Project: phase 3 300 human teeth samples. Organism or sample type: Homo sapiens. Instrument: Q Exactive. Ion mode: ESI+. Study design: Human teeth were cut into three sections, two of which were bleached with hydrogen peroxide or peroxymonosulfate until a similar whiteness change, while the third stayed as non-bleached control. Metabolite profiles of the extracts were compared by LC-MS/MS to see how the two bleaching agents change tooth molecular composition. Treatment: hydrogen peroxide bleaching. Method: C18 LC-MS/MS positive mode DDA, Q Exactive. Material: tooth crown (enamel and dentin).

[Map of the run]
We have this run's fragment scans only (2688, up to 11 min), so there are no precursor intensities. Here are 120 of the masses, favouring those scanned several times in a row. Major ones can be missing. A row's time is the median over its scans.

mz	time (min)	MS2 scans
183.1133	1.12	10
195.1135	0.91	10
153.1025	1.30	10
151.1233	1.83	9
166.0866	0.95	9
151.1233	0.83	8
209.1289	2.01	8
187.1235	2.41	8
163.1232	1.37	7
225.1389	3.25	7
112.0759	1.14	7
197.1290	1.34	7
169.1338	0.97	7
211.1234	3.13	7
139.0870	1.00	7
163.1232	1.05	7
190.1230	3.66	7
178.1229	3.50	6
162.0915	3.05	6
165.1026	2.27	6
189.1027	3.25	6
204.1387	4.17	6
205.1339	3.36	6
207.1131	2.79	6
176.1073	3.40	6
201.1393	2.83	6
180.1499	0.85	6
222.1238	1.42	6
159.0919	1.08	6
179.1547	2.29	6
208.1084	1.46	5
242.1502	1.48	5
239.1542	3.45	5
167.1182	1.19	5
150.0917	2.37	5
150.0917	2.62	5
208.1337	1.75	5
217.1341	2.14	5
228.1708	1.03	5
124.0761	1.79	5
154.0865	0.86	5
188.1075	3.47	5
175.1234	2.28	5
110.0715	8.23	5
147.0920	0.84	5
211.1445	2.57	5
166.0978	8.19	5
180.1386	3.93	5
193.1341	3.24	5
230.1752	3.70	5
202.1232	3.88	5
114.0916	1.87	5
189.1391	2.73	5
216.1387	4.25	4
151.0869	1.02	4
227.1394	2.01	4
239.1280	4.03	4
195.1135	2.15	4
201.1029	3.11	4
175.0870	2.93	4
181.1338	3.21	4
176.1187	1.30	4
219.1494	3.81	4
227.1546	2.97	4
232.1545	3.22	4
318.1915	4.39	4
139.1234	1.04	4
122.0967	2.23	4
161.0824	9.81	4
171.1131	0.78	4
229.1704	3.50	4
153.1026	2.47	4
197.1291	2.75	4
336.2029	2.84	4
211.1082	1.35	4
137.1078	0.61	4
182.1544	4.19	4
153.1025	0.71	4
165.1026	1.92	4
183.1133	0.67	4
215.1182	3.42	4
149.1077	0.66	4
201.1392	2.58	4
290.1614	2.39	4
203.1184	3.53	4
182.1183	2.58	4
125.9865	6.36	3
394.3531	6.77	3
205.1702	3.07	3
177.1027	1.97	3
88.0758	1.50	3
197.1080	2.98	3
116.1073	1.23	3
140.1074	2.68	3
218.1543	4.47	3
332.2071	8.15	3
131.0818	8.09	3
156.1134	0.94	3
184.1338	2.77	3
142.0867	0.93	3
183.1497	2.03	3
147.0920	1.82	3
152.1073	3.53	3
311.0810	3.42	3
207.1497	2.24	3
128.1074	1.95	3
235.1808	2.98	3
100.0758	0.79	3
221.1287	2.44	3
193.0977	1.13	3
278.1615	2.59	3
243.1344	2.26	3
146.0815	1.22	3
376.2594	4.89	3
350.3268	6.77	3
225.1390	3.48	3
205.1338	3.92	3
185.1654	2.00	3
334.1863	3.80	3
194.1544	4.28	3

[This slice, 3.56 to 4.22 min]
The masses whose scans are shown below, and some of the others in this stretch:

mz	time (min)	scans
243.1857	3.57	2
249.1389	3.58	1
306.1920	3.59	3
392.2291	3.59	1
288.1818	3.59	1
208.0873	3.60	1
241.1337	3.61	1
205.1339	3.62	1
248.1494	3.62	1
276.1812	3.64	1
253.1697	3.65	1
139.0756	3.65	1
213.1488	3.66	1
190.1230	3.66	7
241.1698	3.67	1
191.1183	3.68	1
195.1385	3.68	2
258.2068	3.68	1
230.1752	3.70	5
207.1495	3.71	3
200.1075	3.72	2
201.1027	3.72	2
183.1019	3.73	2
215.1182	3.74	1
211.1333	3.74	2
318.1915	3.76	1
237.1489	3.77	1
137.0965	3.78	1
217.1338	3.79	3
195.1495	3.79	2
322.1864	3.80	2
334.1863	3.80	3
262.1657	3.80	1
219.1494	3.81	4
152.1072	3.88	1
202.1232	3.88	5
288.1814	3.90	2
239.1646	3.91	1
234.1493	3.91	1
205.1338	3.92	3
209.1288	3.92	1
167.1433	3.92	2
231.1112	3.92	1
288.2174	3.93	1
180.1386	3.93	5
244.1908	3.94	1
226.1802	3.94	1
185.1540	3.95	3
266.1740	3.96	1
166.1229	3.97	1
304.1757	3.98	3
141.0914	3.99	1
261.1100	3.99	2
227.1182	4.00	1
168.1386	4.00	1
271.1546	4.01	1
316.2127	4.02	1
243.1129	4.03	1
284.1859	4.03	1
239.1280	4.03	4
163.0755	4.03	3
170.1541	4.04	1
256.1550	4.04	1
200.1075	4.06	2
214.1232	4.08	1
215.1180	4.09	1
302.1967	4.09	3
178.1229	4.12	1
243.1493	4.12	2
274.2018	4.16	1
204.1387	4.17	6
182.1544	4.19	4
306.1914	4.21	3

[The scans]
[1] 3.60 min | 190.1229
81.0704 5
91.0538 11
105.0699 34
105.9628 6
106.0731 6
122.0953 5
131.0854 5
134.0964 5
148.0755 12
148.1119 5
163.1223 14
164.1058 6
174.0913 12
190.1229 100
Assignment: The ion is C12H16NO+. (p = 0.99).
Annotated peaks:
- 81.0704: C6H9+ loss of C6H7NO
- 91.0538: C7H7+ loss of C5H9NO
- 105.0699: C8H9+ loss of C4H7NO
- 131.0854: C10H11+ loss of C2H5NO
- 134.0964: C9H12N+ loss of C3H4O
- 148.0755: C9H10NO+ loss of C3H6
- 148.1119: C10H14N+ loss of C2H2O
- 174.0913: C11H12NO+ loss of CH4
- 190.1229: precursor

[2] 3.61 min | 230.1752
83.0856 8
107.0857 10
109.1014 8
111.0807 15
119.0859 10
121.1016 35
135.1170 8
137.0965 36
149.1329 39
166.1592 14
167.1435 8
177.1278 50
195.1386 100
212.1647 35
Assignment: The ion is C12H24NO3+. (p = 1.00). Likely class: Lactones.
Annotated peaks:
- 83.0856: C6H11+ loss of C6H13NO3
- 107.0857: C8H11+
- 109.1014: C8H13+ loss of C4H11NO3
- 111.0807: C7H11O+ loss of C5H13NO2
- 119.0859: C9H11+
- 121.1016: C9H13+
- 135.1170: C10H15+
- 137.0965: C9H13O+
- 149.1329: C11H17+
- 166.1592: C11H20N+ loss of CH2O2 + H2O
- 167.1435: C11H19O+ loss of CH5NO2
- 177.1278: C12H17O+ loss of 2 H2O + NH3
- 195.1386: C12H19O2+ loss of H2O + NH3
- 212.1647: C12H22NO2+ loss of H2O

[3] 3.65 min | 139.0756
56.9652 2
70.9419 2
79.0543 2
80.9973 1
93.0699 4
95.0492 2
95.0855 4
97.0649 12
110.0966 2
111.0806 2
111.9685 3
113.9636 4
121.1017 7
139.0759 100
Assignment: The ion is C8H11O2+. (p = 1.00).
Annotated peaks:
- 79.0543: C6H7+ loss of C2H4O2
- 80.9973: C4HO2+ loss of C4H10
- 93.0699: C7H9+ loss of CH2O2
- 95.0492: C6H7O+ loss of C2H4O
- 95.0855: C7H11+ loss of CO2
- 97.0649: C6H9O+ loss of C2H2O
- 111.0806: C7H11O+ loss of CO
- 139.0759: precursor
Candidates for C8H10O2 [M+H]+, with the chance of each:
- 2-Acetyl-3,5-dimethylfuran, CC(=O)c1oc(C)cc1C (0.09)
- 3-Acetyl-2,5-dimethylfuran, CC(=O)c1cc(C)oc1C (0.07)
- 1-(4,5-dimethylfuran-2-yl)ethanone, CC(=O)c1cc(C)c(C)o1 (0.04)
- [(E)-hex-2-en-4-ynyl] acetate, CC#CC=CCOC(C)=O (0.03)
- not listed (0.77)

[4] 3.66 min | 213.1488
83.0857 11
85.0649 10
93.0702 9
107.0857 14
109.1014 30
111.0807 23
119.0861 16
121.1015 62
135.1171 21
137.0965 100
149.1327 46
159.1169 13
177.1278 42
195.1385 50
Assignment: Ion C12H21O3+, likely [M+H]+ of C12H20O3; structure open. (p = 0.93).
Annotated peaks:
- 83.0857: C6H11+ loss of C6H10O3
- 85.0649: C5H9O+ loss of C7H12O2
- 93.0702: C7H9+ loss of C5H12O3
- 107.0857: C8H11+ loss of C4H10O3
- 109.1014: C8H13+ loss of C4H8O3
- 111.0807: C7H11O+ loss of C5H10O2
- 119.0861: C9H11+
- 121.1015: C9H13+ loss of C3H8O3
- 135.1171: C10H15+ loss of C2H6O3
- 137.0965: C9H13O+ loss of C3H8O2
- 149.1327: C11H17+ loss of CH2O2 + H2O
- 159.1169: C12H15+ loss of 3 H2O
- 177.1278: C12H17O+ loss of 2 H2O
- 195.1385: C12H19O2+ loss of H2O

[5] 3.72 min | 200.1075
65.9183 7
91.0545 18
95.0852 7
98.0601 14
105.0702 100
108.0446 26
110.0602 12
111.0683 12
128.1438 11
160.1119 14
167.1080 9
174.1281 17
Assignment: Best ion formula, uncertain: C13H14NO+. (p = 0.85).
Annotated peaks:
- 91.0545: C7H7+ loss of C6H7NO
- 95.0852: C7H11+ loss of C6H3NO
- 98.0601: C5H8NO+ loss of C8H6
- 105.0702: C8H9+ loss of C5H5NO
- 108.0446: C6H6NO+ loss of C7H8
- 110.0602: C6H8NO+ loss of C7H6

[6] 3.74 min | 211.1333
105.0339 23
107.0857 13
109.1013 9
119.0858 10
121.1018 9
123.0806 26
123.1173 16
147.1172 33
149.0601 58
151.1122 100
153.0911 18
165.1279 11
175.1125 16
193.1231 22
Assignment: The ion is C12H19O3+. (p = 1.00).
Annotated peaks:
- 105.0339: C7H5O+
- 107.0857: C8H11+ loss of C4H8O3
- 109.1013: C8H13+ loss of C4H6O3
- 119.0858: C9H11+ loss of C3H8O3
- 121.1018: C9H13+ loss of C3H6O3
- 123.0806: C8H11O+ loss of C4H8O2
- 123.1173: C9H15+ loss of C3H4O3
- 147.1172: C11H15+ loss of CH2O2 + H2O
- 149.0601: C9H9O2+
- 151.1122: C10H15O+ loss of C2H4O2
- 153.0911: C9H13O2+ loss of C3H6O
- 165.1279: C11H17O+ loss of CH2O2
- 175.1125: C12H15O+ loss of 2 H2O
- 193.1231: C12H17O2+ loss of H2O

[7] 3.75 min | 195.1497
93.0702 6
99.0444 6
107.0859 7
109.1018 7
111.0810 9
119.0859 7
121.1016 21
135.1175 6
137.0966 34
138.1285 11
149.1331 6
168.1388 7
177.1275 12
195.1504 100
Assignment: The ion is C11H19N2O+. (p = 0.91).
Annotated peaks:
- 93.0702: C7H9+ loss of C4H10N2O
- 107.0859: C8H11+ loss of C3H8N2O
- 109.1018: C8H13+ loss of C3H6N2O
- 111.0810: C7H11O+ loss of C4H8N2
- 119.0859: C9H11+ loss of C2H8N2O
- 121.1016: C9H13+ loss of C2H6N2O
- 135.1175: C10H15+ loss of CH4N2O
- 137.0966: C9H13O+ loss of C2H6N2
- 138.1285: C9H16N+ loss of C2H3NO
- 168.1388: C10H18NO+ loss of HCN
- 195.1504: precursor

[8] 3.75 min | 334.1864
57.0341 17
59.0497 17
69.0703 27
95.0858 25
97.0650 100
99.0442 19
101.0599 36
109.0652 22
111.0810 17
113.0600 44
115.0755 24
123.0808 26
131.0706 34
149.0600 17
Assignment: Ion C15H28NO7+, likely [M+NH4]+ of C15H24O7; structure open. (p = 0.90).
Annotated peaks:
- 57.0341: C3H5O+
- 59.0497: C3H7O+
- 69.0703: C5H9+
- 95.0858: C7H11+
- 97.0650: C6H9O+
- 99.0442: C5H7O2+
- 101.0599: C5H9O2+
- 109.0652: C7H9O+
- 111.0810: C7H11O+
- 113.0600: C6H9O2+
- 115.0755: C6H11O2+
- 123.0808: C8H11O+
- 131.0706: C6H11O3+
- 149.0600: C9H9O2+
Candidates for C15H24O7 [M+NH4]+, with the chance of each:
- CC1(C)OCC(C2OC(C)(C)OC2C2OC(C)(C)OC2=O)O1 (0.11)
- not listed (0.89)

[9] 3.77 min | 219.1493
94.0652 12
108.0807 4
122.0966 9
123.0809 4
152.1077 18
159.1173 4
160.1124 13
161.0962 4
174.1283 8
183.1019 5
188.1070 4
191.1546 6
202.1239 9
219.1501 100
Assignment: Ion C13H19N2O+, likely [M+H]+ of C13H18N2O; structure open. (p = 0.84).
Annotated peaks:
- 94.0652: C6H8N+ loss of C7H11NO
- 108.0807: C7H10N+ loss of C6H9NO
- 122.0966: C8H12N+ loss of C5H7NO
- 123.0809: C8H11O+ loss of C5H8N2
- 152.1077: C9H14NO+ loss of C4H5N
- 159.1173: C12H15+ loss of CH4N2O
- 160.1124: C11H14N+ loss of C2H5NO
- 161.0962: C11H13O+ loss of C2H6N2
- 174.1283: C12H16N+ loss of CH3NO
- 188.1070: C12H14NO+ loss of CH5N
- 191.1546: C12H19N2+ loss of CO
- 202.1239: C13H16NO+ loss of NH3
- 219.1501: precursor

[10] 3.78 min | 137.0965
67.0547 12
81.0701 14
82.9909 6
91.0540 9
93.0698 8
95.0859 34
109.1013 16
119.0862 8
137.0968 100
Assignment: The ion is C9H13O+. (p = 1.00).
Annotated peaks:
- 67.0547: C5H7+ loss of C4H6O
- 81.0701: C6H9+ loss of C3H4O
- 91.0540: C7H7+ loss of C2H6O
- 93.0698: C7H9+ loss of C2H4O
- 95.0859: C7H11+ loss of C2H2O
- 109.1013: C8H13+ loss of CO
- 119.0862: C9H11+ loss of H2O
- 137.0968: precursor

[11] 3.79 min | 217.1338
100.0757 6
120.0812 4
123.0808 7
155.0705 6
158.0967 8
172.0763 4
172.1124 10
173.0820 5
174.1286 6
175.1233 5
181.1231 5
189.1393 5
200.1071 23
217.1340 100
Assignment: Ion C13H17N2O+, likely [M+H]+ of C13H16N2O; structure open. (p = 0.83).
Annotated peaks:
- 100.0757: C5H10NO+ loss of C8H7N
- 120.0812: C8H10N+ loss of C5H7NO
- 123.0808: C8H11O+ loss of C5H6N2
- 158.0967: C11H12N+ loss of C2H5NO
- 172.0763: C11H10NO+ loss of C2H7N
- 172.1124: C12H14N+ loss of CH3NO
- 174.1286: C12H16N+ loss of HNCO
- 175.1233: C11H15N2+ loss of C2H2O
- 189.1393: C12H17N2+ loss of CO
- 200.1071: C13H14NO+ loss of NH3
- 217.1340: precursor

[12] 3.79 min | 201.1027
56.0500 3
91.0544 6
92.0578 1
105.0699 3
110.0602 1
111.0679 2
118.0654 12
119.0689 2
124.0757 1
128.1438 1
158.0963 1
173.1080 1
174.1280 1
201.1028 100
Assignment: Ion C12H13N2O+, likely [M+H]+ of C12H12N2O; structure open. (p = 0.89).
Annotated peaks:
- 56.0500: C3H6N+ loss of C9H7NO
- 91.0544: C7H7+ loss of C5H6N2O
- 105.0699: C8H9+ loss of C4H4N2O
- 110.0602: C6H8NO+ loss of C6H5N
- 118.0654: C8H8N+ loss of C4H5NO
- 124.0757: C7H10NO+ loss of C5H3N
- 158.0963: C11H12N+ loss of HNCO
- 173.1080: C11H13N2+ loss of CO
- 201.1028: precursor
Candidates for C12H12N2O [M+H]+, with the chance of each:
- 4-benzylidene-2-ethyl-1H-imidazol-5-one, CCC1=NC(=Cc2ccccc2)C(=O)N1 (0.38)
- not listed (0.62)

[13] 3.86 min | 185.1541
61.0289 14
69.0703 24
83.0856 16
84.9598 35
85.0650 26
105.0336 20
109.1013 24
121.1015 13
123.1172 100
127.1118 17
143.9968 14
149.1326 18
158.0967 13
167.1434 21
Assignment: Ion C11H21O2+, likely [M+H]+ of C11H20O2; structure open. (p = 0.94).
Annotated peaks:
- 61.0289: C2H5O2+ loss of C9H16
- 69.0703: C5H9+ loss of C6H12O2
- 83.0856: C6H11+ loss of C5H10O2
- 85.0650: C5H9O+ loss of C6H12O
- 109.1013: C8H13+ loss of C3H8O2
- 121.1015: C9H13+
- 123.1172: C9H15+ loss of C2H6O2
- 127.1118: C8H15O+ loss of C3H6O
- 149.1326: C11H17+ loss of 2 H2O
- 167.1434: C11H19O+ loss of H2O
Candidates for C11H20O2 [M+H]+, with the chance of each:
- undecane-2,9-dione, CCC(=O)CCCCCCC(C)=O (0.10)
- CCC(=O)C1(C)CC(O)CC1(C)C (0.04)
- not listed (0.86)

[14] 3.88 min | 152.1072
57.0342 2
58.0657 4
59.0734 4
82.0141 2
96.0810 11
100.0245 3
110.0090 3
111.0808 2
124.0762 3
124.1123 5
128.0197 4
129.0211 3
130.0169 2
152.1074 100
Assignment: Best ion formula, uncertain: C9H14NO+. (p = 0.88).
Annotated peaks:
- 57.0342: C3H5O+ loss of C6H9N
- 58.0657: C3H8N+ loss of C6H6O
- 96.0810: C6H10N+ loss of C3H4O
- 111.0808: C7H11O+ loss of C2H3N
- 124.0762: C7H10NO+ loss of C2H4
- 124.1123: C8H14N+ loss of CO
- 152.1074: precursor

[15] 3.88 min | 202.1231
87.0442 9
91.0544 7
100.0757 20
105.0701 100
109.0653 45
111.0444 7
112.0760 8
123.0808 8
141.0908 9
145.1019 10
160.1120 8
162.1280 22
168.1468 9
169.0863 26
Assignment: Comes out with scan 9, and the two masses fit one molecule, C13H18N2O, as [M+H]+ there and [M+H-NH3]+ here. The ion is then C13H16NO+.
Annotated peaks:
- 91.0544: C7H7+ loss of C6H9NO
- 100.0757: C5H10NO+ loss of C8H6
- 105.0701: C8H9+ loss of C5H7NO
- 109.0653: C7H9O+ loss of C6H7N
- 112.0760: C6H10NO+ loss of C7H6
- 123.0808: C8H11O+ loss of C5H5N
- 145.1019: C11H13+ loss of C2H3NO
- 160.1120: C11H14N+ loss of C2H2O

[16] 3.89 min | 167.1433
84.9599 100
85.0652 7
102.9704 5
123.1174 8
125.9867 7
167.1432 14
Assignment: Comes out with scan 13, and together they fit one molecule, C11H20O2, as [M+H]+ there and [M+H-H2O]+ here. That would make the ion C11H19O+.

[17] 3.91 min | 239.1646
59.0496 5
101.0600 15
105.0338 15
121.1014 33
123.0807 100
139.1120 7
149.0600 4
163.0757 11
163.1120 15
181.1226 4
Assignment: Ion C14H23O3+, likely [M+H]+ of C14H22O3; structure open. (p = 0.92).
Annotated peaks:
- 59.0496: C3H7O+ loss of C11H16O2
- 101.0600: C5H9O2+ loss of C9H14O
- 105.0338: C7H5O+
- 121.1014: C9H13+ loss of C5H10O3
- 123.0807: C8H11O+ loss of C6H12O2
- 139.1120: C9H15O+ loss of C5H8O2
- 163.1120: C11H15O+ loss of C3H8O2
- 181.1226: C11H17O2+ loss of C3H6O
Candidates for C14H22O3 [M+H]+, with the chance of each:
- 2-[(3S,4R)-4-methyl-2-oxo-3-(3-oxobutyl)cyclohexyl]propanal, CC(=O)CCC1C(=O)C(C(C)C=O)CCC1C (0.11)
- CC(=O)CC=C=C1C(C)(C)CC(O)CC1(C)O (0.03)
- not listed (0.86)

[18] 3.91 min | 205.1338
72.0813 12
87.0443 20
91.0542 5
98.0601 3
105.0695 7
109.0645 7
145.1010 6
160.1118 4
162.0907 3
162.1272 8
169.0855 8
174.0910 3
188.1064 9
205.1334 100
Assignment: Ion C12H17N2O+, likely [M+H]+ of C12H16N2O; structure open. (p = 0.72).
Annotated peaks:
- 72.0813: C4H10N+ loss of C8H7NO
- 91.0542: C7H7+ loss of C5H10N2O
- 98.0601: C5H8NO+ loss of C7H9N
- 105.0695: C8H9+ loss of C4H8N2O
- 109.0645: C7H9O+ loss of C5H8N2
- 145.1010: C11H13+ loss of CH4N2O
- 160.1118: C11H14N+ loss of CH3NO
- 162.1272: C11H16N+ loss of HNCO
- 174.0910: C11H12NO+ loss of CH5N
- 205.1334: precursor

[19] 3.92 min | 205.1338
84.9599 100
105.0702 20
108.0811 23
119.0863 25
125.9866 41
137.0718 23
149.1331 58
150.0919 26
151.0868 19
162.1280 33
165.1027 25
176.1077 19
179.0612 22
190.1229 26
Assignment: The ion is C12H17N2O+. A better scan would help confirm this. (p = 0.93).
Annotated peaks:
- 105.0702: C8H9+ loss of C4H8N2O
- 108.0811: C7H10N+ loss of C5H7NO
- 119.0863: C9H11+ loss of C3H6N2O
- 137.0718: C7H9N2O+ loss of C5H8
- 149.1331: C11H17+ loss of CN2O
- 150.0919: C9H12NO+ loss of C3H5N
- 151.0868: C8H11N2O+ loss of C4H6
- 162.1280: C11H16N+ loss of HNCO
- 165.1027: C9H13N2O+ loss of C3H4
- 176.1077: C11H14NO+ loss of CH3N

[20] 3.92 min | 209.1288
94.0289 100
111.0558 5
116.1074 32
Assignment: The ion is C11H17N2O2+. (p = 1.00).
Annotated peaks:
- 94.0289: C5H4NO+ loss of C6H13NO
- 111.0558: C5H7N2O+ loss of C6H10O
- 116.1074: C6H14NO+ loss of C5H3NO

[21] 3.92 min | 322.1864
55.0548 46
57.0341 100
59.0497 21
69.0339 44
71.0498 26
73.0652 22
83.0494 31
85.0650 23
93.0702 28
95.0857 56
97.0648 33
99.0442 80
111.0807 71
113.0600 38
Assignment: Ion C14H28NO7+, likely [M+NH4]+ of C14H24O7; structure open. (p = 0.96).
Annotated peaks:
- 55.0548: C4H7+
- 57.0341: C3H5O+
- 59.0497: C3H7O+
- 69.0339: C4H5O+
- 71.0498: C4H7O+
- 73.0652: C4H9O+
- 83.0494: C5H7O+
- 85.0650: C5H9O+
- 93.0702: C7H9+
- 95.0857: C7H11+
- 97.0648: C6H9O+
- 99.0442: C5H7O2+
- 111.0807: C7H11O+
- 113.0600: C6H9O2+
Candidates for C14H24O7 [M+NH4]+, with the chance of each:
- OCC(COCC1CO1)(COCC1CO1)COCC1CO1 (0.07)
- 1,2,4-tris(oxiran-2-ylmethoxy)pentan-3-ol, CC(OCC1CO1)C(O)C(COCC1CO1)OCC1CO1 (0.03)
- not listed (0.90)

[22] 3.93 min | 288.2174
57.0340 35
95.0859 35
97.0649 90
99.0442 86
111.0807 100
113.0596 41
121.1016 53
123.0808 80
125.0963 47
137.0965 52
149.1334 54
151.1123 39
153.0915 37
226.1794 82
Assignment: The ion is C15H30NO4+. (p = 1.00).
Annotated peaks:
- 57.0340: C3H5O+
- 95.0859: C7H11+ loss of C8H19NO4
- 97.0649: C6H9O+ loss of C9H21NO3
- 99.0442: C5H7O2+ loss of C10H23NO2
- 111.0807: C7H11O+ loss of C8H19NO3
- 113.0596: C6H9O2+ loss of C9H21NO2
- 121.1016: C9H13+
- 123.0808: C8H11O+
- 125.0963: C8H13O+ loss of C7H17NO3
- 137.0965: C9H13O+
- 149.1334: C11H17+
- 151.1123: C10H15O+
- 153.0915: C9H13O2+

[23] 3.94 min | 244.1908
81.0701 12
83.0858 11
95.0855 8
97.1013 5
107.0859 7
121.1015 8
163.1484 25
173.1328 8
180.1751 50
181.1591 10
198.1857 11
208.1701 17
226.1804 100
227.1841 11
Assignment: Ion C13H26NO3+, likely [M+H]+ of C13H25NO3; structure open. (p = 0.98). Likely class: Fatty Acyls.
Annotated peaks:
- 81.0701: C6H9+ loss of C7H17NO3
- 83.0858: C6H11+ loss of C7H15NO3
- 95.0855: C7H11+ loss of C6H15NO3
- 97.1013: C7H13+ loss of C6H13NO3
- 107.0859: C8H11+
- 121.1015: C9H13+
- 163.1484: C12H19+
- 173.1328: C13H17+
- 180.1751: C12H22N+ loss of CH2O2 + H2O
- 181.1591: C12H21O+ loss of CH5NO2
- 198.1857: C12H24NO+ loss of CH2O2
- 208.1701: C13H22NO+ loss of 2 H2O
- 226.1804: C13H24NO2+ loss of H2O
Candidates for C13H25NO3 [M+H]+, with the chance of each:
- 13-amino-13-oxotridecanoic acid, NC(=O)CCCCCCCCCCCC(=O)O (in silico) (0.21)
- not listed (0.79)

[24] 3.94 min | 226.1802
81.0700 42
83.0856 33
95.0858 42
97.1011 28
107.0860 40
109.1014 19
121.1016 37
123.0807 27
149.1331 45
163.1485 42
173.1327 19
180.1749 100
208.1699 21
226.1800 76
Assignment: Elutes with scan 23, and together they fit one molecule, C13H25NO3, as [M+H]+ there and [M+H-H2O]+ here. The ion is then C13H24NO2+.
Annotated peaks:
- 81.0700: C6H9+ loss of C7H15NO2
- 83.0856: C6H11+ loss of C7H13NO2
- 95.0858: C7H11+ loss of C6H13NO2
- 97.1011: C7H13+ loss of C6H11NO2
- 107.0860: C8H11+ loss of C5H13NO2
- 109.1014: C8H13+ loss of C5H11NO2
- 121.1016: C9H13+ loss of C4H11NO2
- 123.0807: C8H11O+ loss of C5H13NO
- 149.1331: C11H17+ loss of C2H7NO2
- 163.1485: C12H19+ loss of CH5NO2
- 173.1327: C13H17+ loss of 2 H2O + NH3
- 180.1749: C12H22N+ loss of CH2O2
- 208.1699: C13H22NO+ loss of H2O
- 226.1800: precursor

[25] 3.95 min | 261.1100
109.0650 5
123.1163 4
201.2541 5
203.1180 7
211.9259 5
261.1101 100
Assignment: The ion is C13H18NaO4+. A better scan would help confirm this.

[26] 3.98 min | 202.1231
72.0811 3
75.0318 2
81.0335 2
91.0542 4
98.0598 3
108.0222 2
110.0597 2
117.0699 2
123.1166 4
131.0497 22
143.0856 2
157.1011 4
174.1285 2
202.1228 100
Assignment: This mass peaks at the same time as that of scan 9, and together they fit one molecule, C13H18N2O, as [M+H]+ there and [M+H-NH3]+ here. Without that clue: Tentatively 1-Cinnamoylpyrrolidine, O=C(C=Cc1ccccc1)N1CCCC1 or a related isomer (C13H15NO, [M+H]+). (p = 0.53).
Annotated peaks:
- 72.0811: C4H10N+ loss of C9H6O
- 81.0335: C5H5O+ loss of C8H11N
- 91.0542: C7H7+ loss of C6H9NO
- 98.0598: C5H8NO+ loss of C8H8
- 110.0597: C6H8NO+ loss of C7H8
- 117.0699: C9H9+ loss of C4H7NO
- 131.0497: C9H7O+ loss of C4H9N
- 143.0856: C11H11+ loss of C2H5NO
- 157.1011: C12H13+ loss of CH3NO
- 174.1285: C12H16N+ loss of CO
- 202.1228: precursor
Candidates for C13H15NO [M+H]+, with the chance of each:
- 1-Cinnamoylpyrrolidine, O=C(C=Cc1ccccc1)N1CCCC1 (0.23)
- not listed (0.77)

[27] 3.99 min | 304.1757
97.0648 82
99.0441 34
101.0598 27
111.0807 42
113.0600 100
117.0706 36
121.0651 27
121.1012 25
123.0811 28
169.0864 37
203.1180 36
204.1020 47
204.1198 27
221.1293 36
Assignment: Best ion formula, uncertain: C14H26NO6+. (p = 0.82).
Annotated peaks:
- 97.0648: C6H9O+
- 99.0441: C5H7O2+
- 101.0598: C5H9O2+
- 111.0807: C7H11O+ loss of C7H15NO5
- 113.0600: C6H9O2+ loss of C8H17NO4
- 117.0706: C9H9+
- 121.0651: C8H9O+
- 121.1012: C9H13+ loss of C5H13NO6
- 123.0811: C8H11O+ loss of C6H15NO5
- 169.0864: C9H13O3+ loss of C5H13NO3
- 204.1020: C12H14NO2+

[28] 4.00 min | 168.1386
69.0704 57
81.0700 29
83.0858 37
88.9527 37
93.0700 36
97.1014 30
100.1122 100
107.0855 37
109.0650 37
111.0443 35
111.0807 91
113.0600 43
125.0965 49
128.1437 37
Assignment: The ion is C10H18NO+. (p = 1.00).
Annotated peaks:
- 69.0704: C5H9+ loss of C5H9NO
- 81.0700: C6H9+ loss of C4H9NO
- 83.0858: C6H11+ loss of C4H7NO
- 93.0700: C7H9+ loss of C3H9NO
- 97.1014: C7H13+ loss of C3H5NO
- 100.1122: C6H14N+ loss of C4H4O
- 107.0855: C8H11+ loss of C2H7NO
- 109.0650: C7H9O+ loss of C3H9N
- 111.0807: C7H11O+ loss of C3H7N
- 125.0965: C8H13O+ loss of C2H5N

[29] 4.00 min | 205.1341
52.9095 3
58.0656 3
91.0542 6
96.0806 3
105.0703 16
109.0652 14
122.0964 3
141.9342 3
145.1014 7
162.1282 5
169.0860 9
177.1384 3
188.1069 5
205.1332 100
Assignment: Best ion formula, uncertain: C12H17N2O+. (p = 0.87).
Annotated peaks:
- 58.0656: C3H8N+ loss of C9H9NO
- 91.0542: C7H7+ loss of C5H10N2O
- 96.0806: C6H10N+ loss of C6H7NO
- 105.0703: C8H9+ loss of C4H8N2O
- 109.0652: C7H9O+ loss of C5H8N2
- 122.0964: C8H12N+ loss of C4H5NO
- 145.1014: C11H13+ loss of CH4N2O
- 162.1282: C11H16N+ loss of HNCO
- 177.1384: C11H17N2+ loss of CO
- 188.1069: C12H14NO+ loss of NH3
- 205.1332: precursor
Candidates for C12H16N2O [M+H]+, with the chance of each:
- 1-(2-phenylethyl)-3-prop-2-enylurea, C=CCNC(=O)NCCc1ccccc1 (0.14)
- 1-(2-phenylethyl)-3-prop-1-en-2-ylurea, C=C(C)NC(=O)NCCc1ccccc1 (0.04)
- not listed (0.82)

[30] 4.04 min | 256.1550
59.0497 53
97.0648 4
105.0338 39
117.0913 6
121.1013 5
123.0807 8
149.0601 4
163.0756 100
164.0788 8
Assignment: Ion C13H22NO4+, likely [M+NH4]+ of C13H18O4; structure open. (p = 0.97). Likely class: Benzene and substituted derivatives.
Annotated peaks:
- 59.0497: C3H7O+ loss of C10H15NO3
- 97.0648: C6H9O+ loss of C7H13NO3
- 105.0338: C7H5O+
- 117.0913: C6H13O2+ loss of C7H9NO2
- 121.1013: C9H13+ loss of C4H9NO4
- 123.0807: C8H11O+ loss of C5H11NO3
- 163.0756: C10H11O2+
Candidates for C13H18O4 [M+NH4]+, with the chance of each:
- 1-(2-hydroxypropoxy)propan-2-yl benzoate, CC(O)COCC(C)OC(=O)c1ccccc1 (0.13)
- 1-(1-hydroxypropan-2-yloxy)propan-2-yl benzoate, CC(CO)OCC(C)OC(=O)c1ccccc1 (0.10)
- 2-(2-hydroxypropoxy)propyl benzoate, CC(O)COC(C)COC(=O)c1ccccc1 (0.04)
- 2-(1-hydroxypropan-2-yloxy)propyl benzoate, CC(CO)OC(C)COC(=O)c1ccccc1 (0.03)
- not listed (0.70)

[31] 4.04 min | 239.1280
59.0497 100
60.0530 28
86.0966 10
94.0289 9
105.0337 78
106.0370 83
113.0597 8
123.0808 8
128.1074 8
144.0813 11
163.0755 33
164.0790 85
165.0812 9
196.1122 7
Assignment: Comes out with scan 30, and together they fit one molecule, C13H18O4, as [M+NH4]+ there and [M+H]+ here. The ion is then C13H19O4+.
Annotated peaks:
- 59.0497: C3H7O+ loss of C10H12O3
- 105.0337: C7H5O+ loss of C6H14O3
- 113.0597: C6H9O2+ loss of C7H10O2
- 123.0808: C8H11O+ loss of C5H8O3
- 163.0755: C10H11O2+ loss of C3H8O2

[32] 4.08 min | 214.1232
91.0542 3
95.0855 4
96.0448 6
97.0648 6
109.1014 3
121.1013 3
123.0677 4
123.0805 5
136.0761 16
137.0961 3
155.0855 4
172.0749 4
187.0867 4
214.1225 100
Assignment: The ion is C14H16NO+. (p = 0.99).
Annotated peaks:
- 91.0542: C7H7+ loss of C7H9NO
- 95.0855: C7H11+ loss of C7H5NO
- 96.0448: C5H6NO+ loss of C9H10
- 97.0648: C6H9O+ loss of C8H7N
- 109.1014: C8H13+ loss of C6H3NO
- 121.1013: C9H13+ loss of C5H3NO
- 123.0677: C7H9NO+•
- 123.0805: C8H11O+ loss of C6H5N
- 136.0761: C8H10NO+ loss of C6H6
- 137.0961: C9H13O+ loss of C5H3N
- 155.0855: C12H11+ loss of C2H5NO
- 214.1225: precursor

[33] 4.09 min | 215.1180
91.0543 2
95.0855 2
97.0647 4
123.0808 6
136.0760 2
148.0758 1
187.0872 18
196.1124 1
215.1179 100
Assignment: Ion C13H15N2O+, likely [M+H]+ of C13H14N2O; structure open. (p = 0.86).
Annotated peaks:
- 91.0543: C7H7+ loss of C6H8N2O
- 95.0855: C7H11+ loss of C6H4N2O
- 97.0647: C6H9O+ loss of C7H6N2
- 123.0808: C8H11O+ loss of C5H4N2
- 136.0760: C8H10NO+ loss of C5H5N
- 148.0758: C9H10NO+ loss of C4H5N
- 187.0872: C11H11N2O+ loss of C2H4
- 215.1179: precursor

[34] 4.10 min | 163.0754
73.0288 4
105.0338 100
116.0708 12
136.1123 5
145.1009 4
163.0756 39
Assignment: The ion is C10H11O2+. Possibly formed in the source. (p = 1.00).
Annotated peaks:
- 73.0288: C3H5O2+ loss of C7H6
- 105.0338: C7H5O+ loss of C3H6O
- 163.0756: precursor

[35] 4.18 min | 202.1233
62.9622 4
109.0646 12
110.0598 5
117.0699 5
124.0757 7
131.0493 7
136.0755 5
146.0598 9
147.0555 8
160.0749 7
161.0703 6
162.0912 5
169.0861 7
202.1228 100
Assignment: This mass peaks at the same time as that of scan 9, and together they fit one molecule, C13H18N2O, as [M+H]+ there and [M+H-NH3]+ here. The ion is then C13H16NO+.
Annotated peaks:
- 109.0646: C7H9O+ loss of C6H7N
- 110.0598: C6H8NO+ loss of C7H8
- 117.0699: C9H9+ loss of C4H7NO
- 124.0757: C7H10NO+ loss of C6H6
- 131.0493: C9H7O+ loss of C4H9N
- 136.0755: C8H10NO+ loss of C5H6
- 146.0598: C9H8NO+ loss of C4H8
- 162.0912: C10H12NO+ loss of C3H4
- 202.1228: precursor

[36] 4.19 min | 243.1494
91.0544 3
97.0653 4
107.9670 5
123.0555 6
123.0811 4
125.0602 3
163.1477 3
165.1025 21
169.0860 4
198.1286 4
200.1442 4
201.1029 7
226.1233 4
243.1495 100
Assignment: Ion C15H19N2O+, likely [M+H]+ of C15H18N2O; structure open. (p = 0.94).
Annotated peaks:
- 91.0544: C7H7+ loss of C8H12N2O
- 97.0653: C6H9O+ loss of C9H10N2
- 123.0555: C6H7N2O+ loss of C9H12
- 123.0811: C8H11O+ loss of C7H8N2
- 165.1025: C9H13N2O+ loss of C6H6
- 198.1286: C14H16N+ loss of CH3NO
- 200.1442: C14H18N+ loss of HNCO
- 201.1029: C12H13N2O+ loss of C3H6
- 226.1233: C15H16NO+ loss of NH3
- 243.1495: precursor

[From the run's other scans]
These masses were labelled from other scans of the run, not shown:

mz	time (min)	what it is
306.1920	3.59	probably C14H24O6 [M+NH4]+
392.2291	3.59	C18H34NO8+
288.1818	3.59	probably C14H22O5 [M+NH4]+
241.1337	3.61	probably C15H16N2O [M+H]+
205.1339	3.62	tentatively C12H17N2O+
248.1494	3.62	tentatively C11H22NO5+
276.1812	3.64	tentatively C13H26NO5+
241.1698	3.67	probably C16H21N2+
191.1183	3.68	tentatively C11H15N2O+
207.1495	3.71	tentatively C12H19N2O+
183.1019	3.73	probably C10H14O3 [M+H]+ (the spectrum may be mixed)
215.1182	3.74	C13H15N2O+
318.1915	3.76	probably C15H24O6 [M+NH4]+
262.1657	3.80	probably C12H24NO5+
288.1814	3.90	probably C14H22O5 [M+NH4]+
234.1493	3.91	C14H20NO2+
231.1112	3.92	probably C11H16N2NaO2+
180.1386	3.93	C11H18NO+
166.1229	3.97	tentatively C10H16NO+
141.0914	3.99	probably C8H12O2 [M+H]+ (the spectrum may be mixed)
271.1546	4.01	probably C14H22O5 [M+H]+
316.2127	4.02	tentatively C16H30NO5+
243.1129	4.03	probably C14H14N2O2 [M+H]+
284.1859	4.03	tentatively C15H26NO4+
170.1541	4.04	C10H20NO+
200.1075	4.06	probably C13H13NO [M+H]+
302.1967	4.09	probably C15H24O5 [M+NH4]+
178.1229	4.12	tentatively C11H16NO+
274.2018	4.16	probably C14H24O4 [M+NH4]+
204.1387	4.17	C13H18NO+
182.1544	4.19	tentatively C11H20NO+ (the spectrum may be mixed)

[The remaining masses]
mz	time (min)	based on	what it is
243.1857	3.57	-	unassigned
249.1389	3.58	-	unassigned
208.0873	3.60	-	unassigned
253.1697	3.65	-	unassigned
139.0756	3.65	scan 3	C8H11O2+
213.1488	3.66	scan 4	probably C12H20O3 [M+H]+
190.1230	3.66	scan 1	C12H16NO+
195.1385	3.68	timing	probably [M+H-H2O]+ of the molecule that gives 213.1488 (C12H20O3)
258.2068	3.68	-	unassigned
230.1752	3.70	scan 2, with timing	probably [M+NH4]+ of the molecule that gives 213.1488 (C12H20O3)
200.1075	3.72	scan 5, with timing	probably [M+H-NH3]+ of the molecule that gives 217.1338 (C13H16N2O)
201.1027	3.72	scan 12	probably C12H12N2O [M+H]+
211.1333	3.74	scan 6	C12H19O3+
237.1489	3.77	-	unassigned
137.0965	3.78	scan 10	C9H13O+
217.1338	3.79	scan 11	probably C13H16N2O [M+H]+
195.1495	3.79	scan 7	C11H19N2O+
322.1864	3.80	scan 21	probably C14H24O7 [M+NH4]+
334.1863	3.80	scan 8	probably C15H24O7 [M+NH4]+
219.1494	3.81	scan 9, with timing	probably [M+NH4]+ of the molecule that gives 202.1232 (tentatively 1-Cinnamoylpyrrolidine or an isomer)
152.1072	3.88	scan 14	tentatively C9H14NO+
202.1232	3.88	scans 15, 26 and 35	tentatively 1-Cinnamoylpyrrolidine or an isomer, C13H15NO [M+H]+
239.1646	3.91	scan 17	probably C14H22O3 [M+H]+
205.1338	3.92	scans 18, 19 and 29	probably C12H16N2O [M+H]+
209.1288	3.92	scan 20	C11H17N2O2+
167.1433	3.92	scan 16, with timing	probably [M+H-H2O]+ of the molecule that gives 185.1540 (C11H20O2)
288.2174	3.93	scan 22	C15H30NO4+
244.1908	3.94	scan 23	probably C13H25NO3 [M+H]+
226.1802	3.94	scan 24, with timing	probably [M+H-H2O]+ of the molecule that gives 244.1908 (C13H25NO3)
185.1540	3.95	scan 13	probably C11H20O2 [M+H]+
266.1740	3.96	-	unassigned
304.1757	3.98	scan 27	tentatively C14H26NO6+
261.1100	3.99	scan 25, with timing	probably [M+Na]+ of the molecule that gives 239.1280 (C13H18O4)
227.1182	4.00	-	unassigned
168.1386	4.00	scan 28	C10H18NO+
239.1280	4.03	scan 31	probably C13H18O4 [M+H]+
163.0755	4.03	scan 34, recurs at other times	C10H11O2+ (perhaps background, or a peak's tail)
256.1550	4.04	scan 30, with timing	probably [M+NH4]+ of the molecule that gives 239.1280 (C13H18O4)
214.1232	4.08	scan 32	C14H16NO+
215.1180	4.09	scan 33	probably C13H14N2O [M+H]+
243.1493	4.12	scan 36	probably C15H18N2O [M+H]+
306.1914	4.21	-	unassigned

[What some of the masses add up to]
- At 3.66 min, 3 masses probably come from one molecule, C12H20O3: 213.1488 [M+H]+, 230.1752 [M+NH4]+ and 195.1385 [M+H-H2O]+.
- At 3.79 min, 2 masses probably come from one molecule, C13H16N2O: 217.1338 [M+H]+ and 200.1075 [M+H-NH3]+.
- At 3.88 min, 2 masses probably come from one molecule, tentatively 1-Cinnamoylpyrrolidine or an isomer (C13H15NO): 202.1232 [M+H]+ and 219.1494 [M+NH4]+.
- At 3.94 min, 2 masses probably come from one molecule, C13H25NO3: 244.1908 [M+H]+ and 226.1802 [M+H-H2O]+.
- At 3.95 min, 2 masses probably come from one molecule, C11H20O2: 185.1540 [M+H]+ and 167.1433 [M+H-H2O]+.
- At 4.03 min, 3 masses probably come from one molecule, C13H18O4: 239.1280 [M+H]+, 261.1100 [M+Na]+ and 256.1550 [M+NH4]+.